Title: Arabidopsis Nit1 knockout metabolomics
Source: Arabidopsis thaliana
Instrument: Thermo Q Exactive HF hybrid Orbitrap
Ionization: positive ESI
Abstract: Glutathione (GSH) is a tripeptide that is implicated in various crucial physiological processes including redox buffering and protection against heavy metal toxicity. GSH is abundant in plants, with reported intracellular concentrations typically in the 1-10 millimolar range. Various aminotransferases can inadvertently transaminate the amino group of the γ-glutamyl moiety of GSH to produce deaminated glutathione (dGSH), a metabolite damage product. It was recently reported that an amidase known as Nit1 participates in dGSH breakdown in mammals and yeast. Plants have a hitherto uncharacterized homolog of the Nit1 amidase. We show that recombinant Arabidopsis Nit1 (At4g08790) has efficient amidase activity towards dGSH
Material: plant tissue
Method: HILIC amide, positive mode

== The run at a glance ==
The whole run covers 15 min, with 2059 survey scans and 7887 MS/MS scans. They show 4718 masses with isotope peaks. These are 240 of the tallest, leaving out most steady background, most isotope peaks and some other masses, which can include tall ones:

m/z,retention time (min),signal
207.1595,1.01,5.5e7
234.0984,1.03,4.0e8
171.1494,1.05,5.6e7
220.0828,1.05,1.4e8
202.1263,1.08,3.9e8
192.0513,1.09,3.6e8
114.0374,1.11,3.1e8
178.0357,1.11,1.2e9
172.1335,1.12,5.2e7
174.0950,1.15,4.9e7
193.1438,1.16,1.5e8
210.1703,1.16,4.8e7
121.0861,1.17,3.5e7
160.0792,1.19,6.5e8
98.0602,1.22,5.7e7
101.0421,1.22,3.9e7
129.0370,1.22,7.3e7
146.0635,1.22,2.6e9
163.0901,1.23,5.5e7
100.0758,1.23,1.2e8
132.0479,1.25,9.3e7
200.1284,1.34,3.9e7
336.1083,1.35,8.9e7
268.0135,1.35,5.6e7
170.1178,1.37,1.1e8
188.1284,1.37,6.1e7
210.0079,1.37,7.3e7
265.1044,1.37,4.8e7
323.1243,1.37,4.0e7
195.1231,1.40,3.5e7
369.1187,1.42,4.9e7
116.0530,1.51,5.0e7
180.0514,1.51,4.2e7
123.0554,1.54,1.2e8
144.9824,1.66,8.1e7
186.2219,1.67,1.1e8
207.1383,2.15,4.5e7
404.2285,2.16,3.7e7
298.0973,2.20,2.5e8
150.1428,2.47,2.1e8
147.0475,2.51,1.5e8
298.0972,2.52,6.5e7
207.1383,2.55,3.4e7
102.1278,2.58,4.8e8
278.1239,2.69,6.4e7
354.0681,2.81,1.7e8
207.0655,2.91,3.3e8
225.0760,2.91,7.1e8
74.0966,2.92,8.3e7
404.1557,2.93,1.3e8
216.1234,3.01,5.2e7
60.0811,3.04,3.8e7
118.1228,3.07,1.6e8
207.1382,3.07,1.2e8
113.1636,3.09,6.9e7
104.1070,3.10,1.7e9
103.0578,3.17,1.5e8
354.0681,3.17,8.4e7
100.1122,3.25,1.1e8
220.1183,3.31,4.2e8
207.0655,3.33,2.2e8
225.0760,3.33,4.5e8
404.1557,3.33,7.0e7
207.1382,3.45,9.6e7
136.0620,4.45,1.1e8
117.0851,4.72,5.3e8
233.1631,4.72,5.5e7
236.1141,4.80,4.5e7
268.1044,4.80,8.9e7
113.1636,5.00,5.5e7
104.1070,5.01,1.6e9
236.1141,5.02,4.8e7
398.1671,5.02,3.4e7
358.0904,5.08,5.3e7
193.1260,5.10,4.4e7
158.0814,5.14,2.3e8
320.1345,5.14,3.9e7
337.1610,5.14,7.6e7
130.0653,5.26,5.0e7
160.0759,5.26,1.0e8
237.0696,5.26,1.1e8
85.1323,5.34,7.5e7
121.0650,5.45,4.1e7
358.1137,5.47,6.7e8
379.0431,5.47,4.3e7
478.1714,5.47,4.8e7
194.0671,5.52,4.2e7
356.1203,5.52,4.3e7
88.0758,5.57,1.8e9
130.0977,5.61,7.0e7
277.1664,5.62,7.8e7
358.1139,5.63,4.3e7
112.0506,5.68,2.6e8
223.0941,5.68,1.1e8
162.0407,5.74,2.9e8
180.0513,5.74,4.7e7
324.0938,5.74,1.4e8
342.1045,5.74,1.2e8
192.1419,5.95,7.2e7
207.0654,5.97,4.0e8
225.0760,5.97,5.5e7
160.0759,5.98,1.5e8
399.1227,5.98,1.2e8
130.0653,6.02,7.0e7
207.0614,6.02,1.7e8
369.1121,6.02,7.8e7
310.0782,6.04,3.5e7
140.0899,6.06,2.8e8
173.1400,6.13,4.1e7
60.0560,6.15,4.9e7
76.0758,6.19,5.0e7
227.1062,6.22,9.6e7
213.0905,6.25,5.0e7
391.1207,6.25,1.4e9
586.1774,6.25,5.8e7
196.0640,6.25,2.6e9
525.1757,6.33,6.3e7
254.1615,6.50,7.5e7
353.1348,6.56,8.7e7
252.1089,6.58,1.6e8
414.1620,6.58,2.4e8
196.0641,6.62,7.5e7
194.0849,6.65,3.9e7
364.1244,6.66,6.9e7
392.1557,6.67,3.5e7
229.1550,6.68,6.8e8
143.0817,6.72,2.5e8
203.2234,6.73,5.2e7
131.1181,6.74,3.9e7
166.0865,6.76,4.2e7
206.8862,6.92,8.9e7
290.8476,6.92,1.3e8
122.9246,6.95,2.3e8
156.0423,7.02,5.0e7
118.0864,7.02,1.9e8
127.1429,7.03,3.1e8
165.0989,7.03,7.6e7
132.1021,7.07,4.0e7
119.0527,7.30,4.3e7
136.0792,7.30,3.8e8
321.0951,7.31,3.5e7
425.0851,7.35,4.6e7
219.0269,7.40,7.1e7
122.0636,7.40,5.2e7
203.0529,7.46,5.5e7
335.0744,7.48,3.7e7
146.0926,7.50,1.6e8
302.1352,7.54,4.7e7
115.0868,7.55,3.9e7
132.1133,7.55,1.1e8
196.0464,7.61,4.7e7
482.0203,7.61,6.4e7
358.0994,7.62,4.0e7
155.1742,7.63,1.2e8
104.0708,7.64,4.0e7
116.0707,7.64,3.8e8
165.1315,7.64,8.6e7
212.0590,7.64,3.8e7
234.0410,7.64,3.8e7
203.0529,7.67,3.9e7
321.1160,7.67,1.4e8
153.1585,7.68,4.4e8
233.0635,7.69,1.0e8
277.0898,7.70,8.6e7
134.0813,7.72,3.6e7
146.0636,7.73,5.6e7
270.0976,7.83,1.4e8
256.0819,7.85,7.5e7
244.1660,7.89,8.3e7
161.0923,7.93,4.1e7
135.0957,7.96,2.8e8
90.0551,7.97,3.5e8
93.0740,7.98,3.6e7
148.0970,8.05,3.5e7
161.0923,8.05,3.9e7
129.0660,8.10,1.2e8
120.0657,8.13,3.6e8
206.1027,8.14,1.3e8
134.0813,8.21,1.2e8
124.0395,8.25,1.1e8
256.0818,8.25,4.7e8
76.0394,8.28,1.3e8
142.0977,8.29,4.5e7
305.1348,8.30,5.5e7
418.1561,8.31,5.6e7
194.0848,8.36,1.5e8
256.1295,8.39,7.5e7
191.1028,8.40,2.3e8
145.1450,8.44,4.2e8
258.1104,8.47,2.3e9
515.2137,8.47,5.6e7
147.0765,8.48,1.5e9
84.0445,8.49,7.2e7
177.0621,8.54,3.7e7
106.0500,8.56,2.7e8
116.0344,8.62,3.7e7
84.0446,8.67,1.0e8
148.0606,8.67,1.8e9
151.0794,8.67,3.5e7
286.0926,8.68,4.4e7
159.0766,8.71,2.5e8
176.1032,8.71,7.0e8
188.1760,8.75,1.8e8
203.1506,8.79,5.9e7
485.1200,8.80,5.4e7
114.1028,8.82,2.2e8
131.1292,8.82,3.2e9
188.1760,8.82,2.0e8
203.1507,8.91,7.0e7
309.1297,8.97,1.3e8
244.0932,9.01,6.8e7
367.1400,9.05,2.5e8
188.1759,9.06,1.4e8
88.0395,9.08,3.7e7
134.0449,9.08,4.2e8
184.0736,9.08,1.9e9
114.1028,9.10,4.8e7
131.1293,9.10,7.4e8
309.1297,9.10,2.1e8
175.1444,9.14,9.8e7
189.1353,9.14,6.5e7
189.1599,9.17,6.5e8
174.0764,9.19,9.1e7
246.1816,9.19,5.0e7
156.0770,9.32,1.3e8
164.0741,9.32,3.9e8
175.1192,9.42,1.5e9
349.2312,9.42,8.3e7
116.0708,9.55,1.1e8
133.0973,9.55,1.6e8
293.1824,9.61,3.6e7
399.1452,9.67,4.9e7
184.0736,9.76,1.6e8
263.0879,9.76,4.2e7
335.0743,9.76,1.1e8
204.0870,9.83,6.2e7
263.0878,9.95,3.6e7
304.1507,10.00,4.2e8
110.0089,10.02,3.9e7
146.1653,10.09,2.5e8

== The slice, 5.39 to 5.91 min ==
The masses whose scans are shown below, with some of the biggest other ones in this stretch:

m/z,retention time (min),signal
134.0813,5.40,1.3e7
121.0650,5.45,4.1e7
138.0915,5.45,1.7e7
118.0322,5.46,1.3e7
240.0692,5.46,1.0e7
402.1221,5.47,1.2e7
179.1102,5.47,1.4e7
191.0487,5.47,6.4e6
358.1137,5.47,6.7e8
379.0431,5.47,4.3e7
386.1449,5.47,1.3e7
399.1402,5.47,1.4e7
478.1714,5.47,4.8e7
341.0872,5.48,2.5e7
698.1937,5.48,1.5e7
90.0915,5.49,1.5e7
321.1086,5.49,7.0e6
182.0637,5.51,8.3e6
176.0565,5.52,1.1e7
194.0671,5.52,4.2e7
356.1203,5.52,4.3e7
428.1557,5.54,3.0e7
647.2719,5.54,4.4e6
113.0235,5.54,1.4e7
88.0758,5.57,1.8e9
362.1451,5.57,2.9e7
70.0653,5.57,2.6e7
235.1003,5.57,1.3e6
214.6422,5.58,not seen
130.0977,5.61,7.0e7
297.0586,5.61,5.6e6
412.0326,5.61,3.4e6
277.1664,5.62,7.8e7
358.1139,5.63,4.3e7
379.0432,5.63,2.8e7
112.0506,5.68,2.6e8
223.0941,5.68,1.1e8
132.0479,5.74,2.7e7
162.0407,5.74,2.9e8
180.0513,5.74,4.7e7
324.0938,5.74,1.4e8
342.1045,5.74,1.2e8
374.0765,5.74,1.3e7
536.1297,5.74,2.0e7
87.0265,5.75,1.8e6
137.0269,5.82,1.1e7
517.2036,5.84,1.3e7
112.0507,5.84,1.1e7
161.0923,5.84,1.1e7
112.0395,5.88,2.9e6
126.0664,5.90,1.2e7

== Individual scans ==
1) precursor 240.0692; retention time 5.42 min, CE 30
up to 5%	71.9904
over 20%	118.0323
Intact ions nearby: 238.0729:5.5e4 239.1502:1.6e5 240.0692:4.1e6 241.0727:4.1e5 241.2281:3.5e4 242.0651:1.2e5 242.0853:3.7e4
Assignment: Ion C11H14NO3S+, likely [M+H]+ of C11H13NO3S; structure open. (p = 0.93). Likely class: Benzene and substituted derivatives.
Annotated peaks: m/z 118.0323 C4H8NOS+ (loss of C7H6O2)

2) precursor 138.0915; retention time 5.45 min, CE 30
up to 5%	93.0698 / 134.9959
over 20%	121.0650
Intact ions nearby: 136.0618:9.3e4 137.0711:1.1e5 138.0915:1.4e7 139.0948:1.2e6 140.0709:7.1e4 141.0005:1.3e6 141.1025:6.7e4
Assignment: The ion is C8H12NO+. (p = 1.00).
Annotated peaks: m/z 121.0650 C8H9O+ (loss of NH3)

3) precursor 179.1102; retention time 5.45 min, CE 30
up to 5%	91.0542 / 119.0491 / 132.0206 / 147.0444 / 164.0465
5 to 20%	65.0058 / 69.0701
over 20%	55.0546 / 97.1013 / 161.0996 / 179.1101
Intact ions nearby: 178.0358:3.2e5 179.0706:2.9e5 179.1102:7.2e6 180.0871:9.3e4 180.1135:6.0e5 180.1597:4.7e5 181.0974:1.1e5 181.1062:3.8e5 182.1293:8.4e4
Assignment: The ion is C8H19O2S+. (p = 0.97). Likely class: Sulfoxides.
Annotated peaks: m/z 55.0546 C4H7+ | m/z 65.0058 CH5OS+ (loss of C7H14O) | m/z 69.0701 C5H9+ | m/z 97.1013 C7H13+ | m/z 161.0996 C8H17OS+ (loss of H2O) | m/z 179.1101 precursor

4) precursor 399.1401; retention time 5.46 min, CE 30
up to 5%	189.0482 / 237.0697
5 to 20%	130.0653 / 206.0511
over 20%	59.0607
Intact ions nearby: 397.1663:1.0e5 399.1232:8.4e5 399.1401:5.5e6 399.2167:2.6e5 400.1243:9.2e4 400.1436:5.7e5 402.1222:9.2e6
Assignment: The ion is C17H23N2O9+. This ion alone may not settle the call. (p = 0.97).
Annotated peaks: m/z 59.0607 C2H7N2+ | m/z 130.0653 C9H8N+

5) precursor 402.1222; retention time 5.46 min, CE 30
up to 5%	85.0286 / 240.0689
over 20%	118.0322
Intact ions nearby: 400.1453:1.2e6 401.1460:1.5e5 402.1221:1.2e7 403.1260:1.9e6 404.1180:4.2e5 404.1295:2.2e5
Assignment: The ion is C17H24NO8S+. (p = 0.98).
Annotated peaks: m/z 85.0286 C4H5O2+ | m/z 118.0322 C4H8NOS+ | m/z 240.0689 C11H14NO3S+ (loss of C6H10O5)

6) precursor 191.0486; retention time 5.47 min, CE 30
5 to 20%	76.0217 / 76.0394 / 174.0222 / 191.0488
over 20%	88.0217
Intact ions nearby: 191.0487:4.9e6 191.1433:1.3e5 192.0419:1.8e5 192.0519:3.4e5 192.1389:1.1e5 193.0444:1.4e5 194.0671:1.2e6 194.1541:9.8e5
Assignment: The ion is C6H11N2O3S+. (p = 1.00). Likely class: Carboxylic acids and derivatives.
Annotated peaks: m/z 76.0217 C2H6NS+ (loss of C4H5NO3) | m/z 76.0394 C2H6NO2+ (loss of C4H5NOS) | m/z 88.0217 C3H6NS+ (loss of C3H5NO3) | m/z 174.0222 C6H8NO3S+ (loss of NH3) | m/z 191.0488 precursor

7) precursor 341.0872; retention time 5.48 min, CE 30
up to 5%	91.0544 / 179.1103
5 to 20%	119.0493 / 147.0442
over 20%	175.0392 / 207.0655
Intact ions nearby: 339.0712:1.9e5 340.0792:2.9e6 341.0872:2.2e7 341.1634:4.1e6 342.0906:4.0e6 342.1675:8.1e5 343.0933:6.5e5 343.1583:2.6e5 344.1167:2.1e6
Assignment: [M+H]+ of C15H16O9. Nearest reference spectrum Sinapoyl malate, COc1cc(C=CC(=O)OC(CC(=O)O)C(=O)O)cc(OC)c1O; the fit is partial, so an isomer is as likely. Compound class: Cinnamic acids and derivatives.
Annotated peaks: m/z 91.0544 C7H7+ | m/z 119.0493 C8H7O+ | m/z 147.0442 C9H7O2+ (loss of C6H10O7) | m/z 175.0392 C10H7O3+ (loss of C5H10O6) | m/z 207.0655 C11H11O4+ (loss of C4H6O5)

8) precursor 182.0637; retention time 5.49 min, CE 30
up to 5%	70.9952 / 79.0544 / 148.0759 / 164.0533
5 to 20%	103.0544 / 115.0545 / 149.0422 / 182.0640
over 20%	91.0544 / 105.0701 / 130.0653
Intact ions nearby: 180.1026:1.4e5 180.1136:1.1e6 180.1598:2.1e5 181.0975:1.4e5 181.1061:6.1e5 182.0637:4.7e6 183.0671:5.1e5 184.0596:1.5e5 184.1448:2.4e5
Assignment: The ion is C9H12NOS+. (p = 1.00). Likely class: Benzene and substituted derivatives.
Annotated peaks: m/z 91.0544 C7H7+ (loss of C2H5NOS) | m/z 103.0544 C8H7+ (loss of CH5NOS) | m/z 105.0701 C8H9+ (loss of CH3NOS) | m/z 115.0545 C9H7+ | m/z 130.0653 C9H8N+ | m/z 182.0640 precursor

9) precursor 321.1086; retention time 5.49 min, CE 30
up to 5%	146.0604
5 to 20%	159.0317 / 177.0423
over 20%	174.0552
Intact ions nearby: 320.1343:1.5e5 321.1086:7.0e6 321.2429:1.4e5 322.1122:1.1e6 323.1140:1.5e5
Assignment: Ion C15H17N2O6+, likely [M+H]+ of C15H16N2O6; structure open. (p = 1.00). Likely class: Carboxylic acids and derivatives.
Annotated peaks: m/z 174.0552 C10H8NO2+ (loss of C5H9NO4) | m/z 177.0423 C9H7NO3+•
Structure candidates for C15H16N2O6 [M+H]+, most likely first: COn1cc(C(=O)NC(CCC(=O)O)C(=O)O)c2ccccc21 (in silico) 20% | COc1cccc2[nH]cc(C(=O)NC(CCC(=O)O)C(=O)O)c12 (in silico) 3% | something else 77%

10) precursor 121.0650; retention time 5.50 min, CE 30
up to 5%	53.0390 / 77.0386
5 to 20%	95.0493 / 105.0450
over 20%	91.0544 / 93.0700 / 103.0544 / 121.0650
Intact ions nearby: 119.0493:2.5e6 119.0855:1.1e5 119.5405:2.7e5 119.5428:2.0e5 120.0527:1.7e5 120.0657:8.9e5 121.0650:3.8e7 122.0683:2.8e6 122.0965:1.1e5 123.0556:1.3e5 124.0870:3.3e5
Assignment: The ion is C8H9O+. (p = 1.00).
Annotated peaks: m/z 53.0390 C4H5+ (loss of C4H4O) | m/z 77.0386 C6H5+ (loss of C2H4O) | m/z 91.0544 C7H7+ (loss of CH2O) | m/z 93.0700 C7H9+ (loss of CO) | m/z 95.0493 C6H7O+ (loss of C2H2) | m/z 103.0544 C8H7+ (loss of H2O) | m/z 121.0650 precursor

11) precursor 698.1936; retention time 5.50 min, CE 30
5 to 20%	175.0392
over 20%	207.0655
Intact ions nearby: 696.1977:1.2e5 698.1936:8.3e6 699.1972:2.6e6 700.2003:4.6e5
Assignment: Appears at about the same time as scan 7, and the two masses fit one molecule, C15H16O9, as [M+H]+ there and [2M+NH4]+ here. The ion is then C30H36NO18+.
Annotated peaks: m/z 175.0392 C10H7O3+ | m/z 207.0655 C11H11O4+

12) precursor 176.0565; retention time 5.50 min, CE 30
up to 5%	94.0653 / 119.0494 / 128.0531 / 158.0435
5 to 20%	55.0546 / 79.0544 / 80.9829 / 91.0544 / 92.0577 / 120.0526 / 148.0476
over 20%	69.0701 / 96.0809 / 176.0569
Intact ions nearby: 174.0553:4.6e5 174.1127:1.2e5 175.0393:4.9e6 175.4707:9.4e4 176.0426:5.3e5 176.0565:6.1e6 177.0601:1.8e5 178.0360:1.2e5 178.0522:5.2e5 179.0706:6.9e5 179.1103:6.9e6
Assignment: Ion C7H14NS2+, likely [M+H]+ of C7H13NS2; structure open. (p = 0.92).
Annotated peaks: m/z 55.0546 C4H7+ (loss of C3H7NS2) | m/z 69.0701 C5H9+ (loss of C2H5NS2) | m/z 79.0544 C6H7+ | m/z 80.9829 CH5S2+ (loss of C6H9N) | m/z 91.0544 C7H7+ | m/z 96.0809 C6H10N+ (loss of CH4S2) | m/z 176.0569 precursor
Structure candidates for C7H13NS2 [M+H]+, most likely first: CSSCCCCCC#N (in silico) 16% | something else 84%

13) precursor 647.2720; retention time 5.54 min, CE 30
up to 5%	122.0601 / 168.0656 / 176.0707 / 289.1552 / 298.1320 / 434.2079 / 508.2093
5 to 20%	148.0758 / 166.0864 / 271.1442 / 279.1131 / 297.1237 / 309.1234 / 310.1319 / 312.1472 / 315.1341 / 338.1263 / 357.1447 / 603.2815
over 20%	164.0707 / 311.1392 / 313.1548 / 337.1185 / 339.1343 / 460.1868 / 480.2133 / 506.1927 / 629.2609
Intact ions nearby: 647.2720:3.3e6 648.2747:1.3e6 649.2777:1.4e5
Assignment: Ion C34H39N4O9+, likely [M+H]+ of C34H38N4O9; structure open. (p = 0.97). Likely class: Tetrapyrroles and derivatives.
Annotated peaks: m/z 122.0601 C7H8NO+ | m/z 148.0758 C9H10NO+ | m/z 164.0707 C9H10NO2+ | m/z 166.0864 C9H12NO2+ | m/z 168.0656 C8H10NO3+ | m/z 271.1442 C16H19N2O2+ | m/z 279.1131 C17H15N2O2+ | m/z 297.1237 C17H17N2O3+ | m/z 309.1234 C18H17N2O3+ | m/z 311.1392 C18H19N2O3+ | m/z 312.1472 C18H20N2O3+• | m/z 313.1548 C18H21N2O3+ | m/z 315.1341 C17H19N2O4+ | m/z 337.1185 C19H17N2O4+ | m/z 338.1263 C19H18N2O4+• | m/z 339.1343 C19H19N2O4+ | m/z 357.1447 C19H21N2O5+ | m/z 460.1868 C26H26N3O5+ (loss of C8H13NO4) | m/z 480.2133 C26H30N3O6+ (loss of C8H9NO3) | m/z 506.1927 C27H28N3O7+ (loss of C7H11NO2) | m/z 508.2093 C27H30N3O7+ (loss of C7H9NO2) | m/z 603.2815 C33H39N4O7+ (loss of CO2) | m/z 629.2609 C34H37N4O8+ (loss of H2O)

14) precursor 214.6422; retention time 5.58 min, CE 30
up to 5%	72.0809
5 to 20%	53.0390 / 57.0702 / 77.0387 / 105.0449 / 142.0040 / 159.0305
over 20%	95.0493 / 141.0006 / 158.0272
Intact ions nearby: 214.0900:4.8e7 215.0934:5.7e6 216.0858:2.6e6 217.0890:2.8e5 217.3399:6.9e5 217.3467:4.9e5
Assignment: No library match. No formula scored well.

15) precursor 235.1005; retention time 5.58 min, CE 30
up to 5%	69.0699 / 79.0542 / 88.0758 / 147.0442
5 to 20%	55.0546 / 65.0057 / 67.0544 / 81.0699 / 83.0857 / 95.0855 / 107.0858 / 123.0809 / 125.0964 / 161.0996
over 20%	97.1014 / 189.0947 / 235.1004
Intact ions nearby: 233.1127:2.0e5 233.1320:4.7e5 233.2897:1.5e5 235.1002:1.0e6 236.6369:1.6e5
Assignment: Ion C10H19O4S+, likely [M+H]+ of C10H18O4S; structure open. (p = 0.98).
Annotated peaks: m/z 55.0546 C4H7+ (loss of C6H12O4S) | m/z 65.0057 CH5OS+ (loss of C9H14O3) | m/z 67.0544 C5H7+ (loss of C5H12O4S) | m/z 81.0699 C6H9+ (loss of C4H10O4S) | m/z 83.0857 C6H11+ (loss of C4H8O4S) | m/z 95.0855 C7H11+ (loss of C3H8O4S) | m/z 97.1014 C7H13+ (loss of C3H6O4S) | m/z 107.0858 C8H11+ | m/z 123.0809 C8H11O+ | m/z 125.0964 C8H13O+ (loss of C2H6O3S) | m/z 161.0996 C8H17OS+ (loss of C2H2O3) | m/z 189.0947 C9H17O2S+ (loss of CH2O2) | m/z 235.1004 precursor

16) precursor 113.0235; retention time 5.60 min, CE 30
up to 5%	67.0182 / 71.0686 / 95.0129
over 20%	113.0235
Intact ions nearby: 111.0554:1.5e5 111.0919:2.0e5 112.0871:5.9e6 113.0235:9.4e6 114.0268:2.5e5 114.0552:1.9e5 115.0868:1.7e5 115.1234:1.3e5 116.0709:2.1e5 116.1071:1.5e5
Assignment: Ion C5H5O3+, likely [M+H]+ of C5H4O3; structure open. (p = 0.93).
Annotated peaks: m/z 67.0182 C4H3O+ (loss of CH2O2) | m/z 95.0129 C5H3O2+ (loss of H2O) | m/z 113.0235 precursor
Structure candidates for C5H4O3 [M+H]+, most likely first: 3-Hydroxy-4H-pyran-4-one, O=c1ccocc1O 13% | 3-hydroxy-2H-pyran-2-one, O=c1occcc1O 7% | 5-hydroxypyran-2-one, O=c1ccc(O)co1 5% | something else 75%

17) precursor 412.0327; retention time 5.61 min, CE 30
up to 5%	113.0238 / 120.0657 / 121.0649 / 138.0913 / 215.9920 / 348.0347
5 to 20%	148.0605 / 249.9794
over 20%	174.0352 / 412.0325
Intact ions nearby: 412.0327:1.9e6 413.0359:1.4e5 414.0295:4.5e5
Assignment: Ion C12H23KNO6S3+, likely [M+K]+ of C12H23NO6S3; structure open. (p = 0.86). Likely class: Organooxygen compounds. This ion alone may not settle the call.
Annotated peaks: m/z 113.0238 C5H5O3+ | m/z 121.0649 C8H9O+ | m/z 148.0605 C5H10NO4+ | m/z 174.0352 C5H13KNOS+ | m/z 215.9920 C6H11KNOS2+ (loss of C6H12O5S) | m/z 249.9794 C6H13KNOS3+ (loss of C6H10O5) | m/z 348.0347 C11H19KNO5S2+ (loss of CH4OS) | m/z 412.0325 precursor

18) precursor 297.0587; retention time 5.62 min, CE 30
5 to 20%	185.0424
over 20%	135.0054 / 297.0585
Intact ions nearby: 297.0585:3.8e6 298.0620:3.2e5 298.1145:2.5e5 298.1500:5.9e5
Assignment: Ion C11H14NaO8+, likely [M+Na]+ of C11H14O8; structure open. (p = 0.99). Likely class: Organooxygen compounds.
Annotated peaks: m/z 135.0054 C5H4NaO3+ (loss of C6H10O5) | m/z 185.0424 C6H10NaO5+ (loss of C5H4O3) | m/z 297.0585 precursor
Structure candidates for C11H14O8 [M+Na]+, most likely first: Erigeroside, O=c1ccocc1OC1OC(CO)C(O)C(O)C1O 49% | something else 51%

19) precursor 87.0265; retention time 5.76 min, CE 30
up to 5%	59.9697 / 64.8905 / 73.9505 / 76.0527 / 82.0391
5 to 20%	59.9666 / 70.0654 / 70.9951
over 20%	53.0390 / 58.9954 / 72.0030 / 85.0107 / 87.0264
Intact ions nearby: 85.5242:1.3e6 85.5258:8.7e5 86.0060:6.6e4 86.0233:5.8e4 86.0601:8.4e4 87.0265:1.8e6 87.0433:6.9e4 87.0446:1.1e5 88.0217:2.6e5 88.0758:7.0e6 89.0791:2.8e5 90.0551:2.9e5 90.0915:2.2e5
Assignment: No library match. No formula scored well. Losses from the precursor: C2H4 to 58.9954, H2S to 53.0390. Fragments with one fitting formula: 53.0390 C4H5+.

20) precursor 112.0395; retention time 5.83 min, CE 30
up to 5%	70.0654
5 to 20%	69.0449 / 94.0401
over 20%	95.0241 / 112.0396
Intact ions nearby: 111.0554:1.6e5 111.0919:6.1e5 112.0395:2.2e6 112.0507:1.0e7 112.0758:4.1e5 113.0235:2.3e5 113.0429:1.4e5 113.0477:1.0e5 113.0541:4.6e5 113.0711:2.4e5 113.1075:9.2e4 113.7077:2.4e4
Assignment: Ion formula probably C5H6NO2+. The spectrum may be mixed.

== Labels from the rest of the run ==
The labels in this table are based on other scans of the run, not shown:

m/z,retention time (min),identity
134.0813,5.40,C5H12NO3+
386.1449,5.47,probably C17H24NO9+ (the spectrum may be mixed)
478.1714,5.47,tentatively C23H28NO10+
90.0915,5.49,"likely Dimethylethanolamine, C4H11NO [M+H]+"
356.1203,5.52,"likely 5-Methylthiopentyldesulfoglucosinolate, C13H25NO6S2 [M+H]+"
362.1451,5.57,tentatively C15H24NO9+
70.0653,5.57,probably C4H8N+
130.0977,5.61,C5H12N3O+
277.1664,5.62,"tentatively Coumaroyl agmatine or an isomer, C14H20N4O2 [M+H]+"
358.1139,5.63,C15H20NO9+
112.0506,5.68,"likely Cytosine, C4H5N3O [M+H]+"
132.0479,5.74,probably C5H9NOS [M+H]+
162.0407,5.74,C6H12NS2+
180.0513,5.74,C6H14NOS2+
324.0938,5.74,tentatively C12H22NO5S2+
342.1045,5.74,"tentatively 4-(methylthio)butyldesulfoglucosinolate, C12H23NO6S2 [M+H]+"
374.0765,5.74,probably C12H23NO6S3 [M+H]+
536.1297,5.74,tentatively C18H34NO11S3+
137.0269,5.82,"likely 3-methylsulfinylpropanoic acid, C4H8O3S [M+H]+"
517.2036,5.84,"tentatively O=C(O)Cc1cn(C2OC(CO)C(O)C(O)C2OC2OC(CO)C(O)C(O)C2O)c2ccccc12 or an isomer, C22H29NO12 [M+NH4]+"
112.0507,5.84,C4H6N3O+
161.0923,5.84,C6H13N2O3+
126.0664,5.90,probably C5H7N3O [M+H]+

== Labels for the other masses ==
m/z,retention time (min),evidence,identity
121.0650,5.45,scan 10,C8H9O+
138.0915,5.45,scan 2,C8H12NO+
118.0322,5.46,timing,probably an in-source fragment of the molecule that gives 240.0692 (C11H13NO3S)
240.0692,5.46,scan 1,probably C11H13NO3S [M+H]+
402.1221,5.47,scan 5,C17H24NO8S+
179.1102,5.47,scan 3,C8H19O2S+
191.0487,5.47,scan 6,C6H11N2O3S+
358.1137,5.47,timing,probably [M+NH4]+ of the molecule that gives 341.0872 (tentatively Sinapoyl malate or an isomer)
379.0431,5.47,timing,probably [M+K]+ of the molecule that gives 341.0872 (tentatively Sinapoyl malate or an isomer)
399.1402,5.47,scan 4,probably C17H23N2O9+
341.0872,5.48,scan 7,"tentatively Sinapoyl malate or an isomer, C15H16O9 [M+H]+"
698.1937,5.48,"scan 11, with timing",probably [2M+NH4]+ of the molecule that gives 341.0872 (tentatively Sinapoyl malate or an isomer)
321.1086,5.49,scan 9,probably C15H16N2O6 [M+H]+
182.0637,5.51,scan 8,C9H12NOS+
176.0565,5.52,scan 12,probably C7H13NS2 [M+H]+
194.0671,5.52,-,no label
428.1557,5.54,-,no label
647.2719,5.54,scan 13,probably C34H38N4O9 [M+H]+
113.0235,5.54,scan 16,probably C5H4O3 [M+H]+
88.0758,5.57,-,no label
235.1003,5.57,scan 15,probably C10H18O4S [M+H]+
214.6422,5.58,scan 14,no label
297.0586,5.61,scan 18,probably C11H14O8 [M+Na]+
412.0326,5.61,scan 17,probably C12H23NO6S3 [M+K]+
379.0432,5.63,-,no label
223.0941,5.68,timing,probably [2M+H]+ of the molecule that gives 112.0506 (likely Cytosine)
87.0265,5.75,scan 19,no label
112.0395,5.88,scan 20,tentatively C5H6NO2+ (the spectrum may be mixed)

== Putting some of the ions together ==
- At 5.46 min, 2 masses probably come from one molecule, C11H13NO3S: 240.0692 [M+H]+ and 118.0322 fragment.
- At 5.48 min, 4 masses probably come from one molecule, tentatively Sinapoyl malate or an isomer (C15H16O9): 341.0872 [M+H]+, 358.1137 [M+NH4]+, 379.0431 [M+K]+ and 698.1937 [2M+NH4]+.
- At 5.68 min, 2 masses probably come from one molecule, likely Cytosine (C4H5N3O): 112.0506 [M+H]+ and 223.0941 [2M+H]+.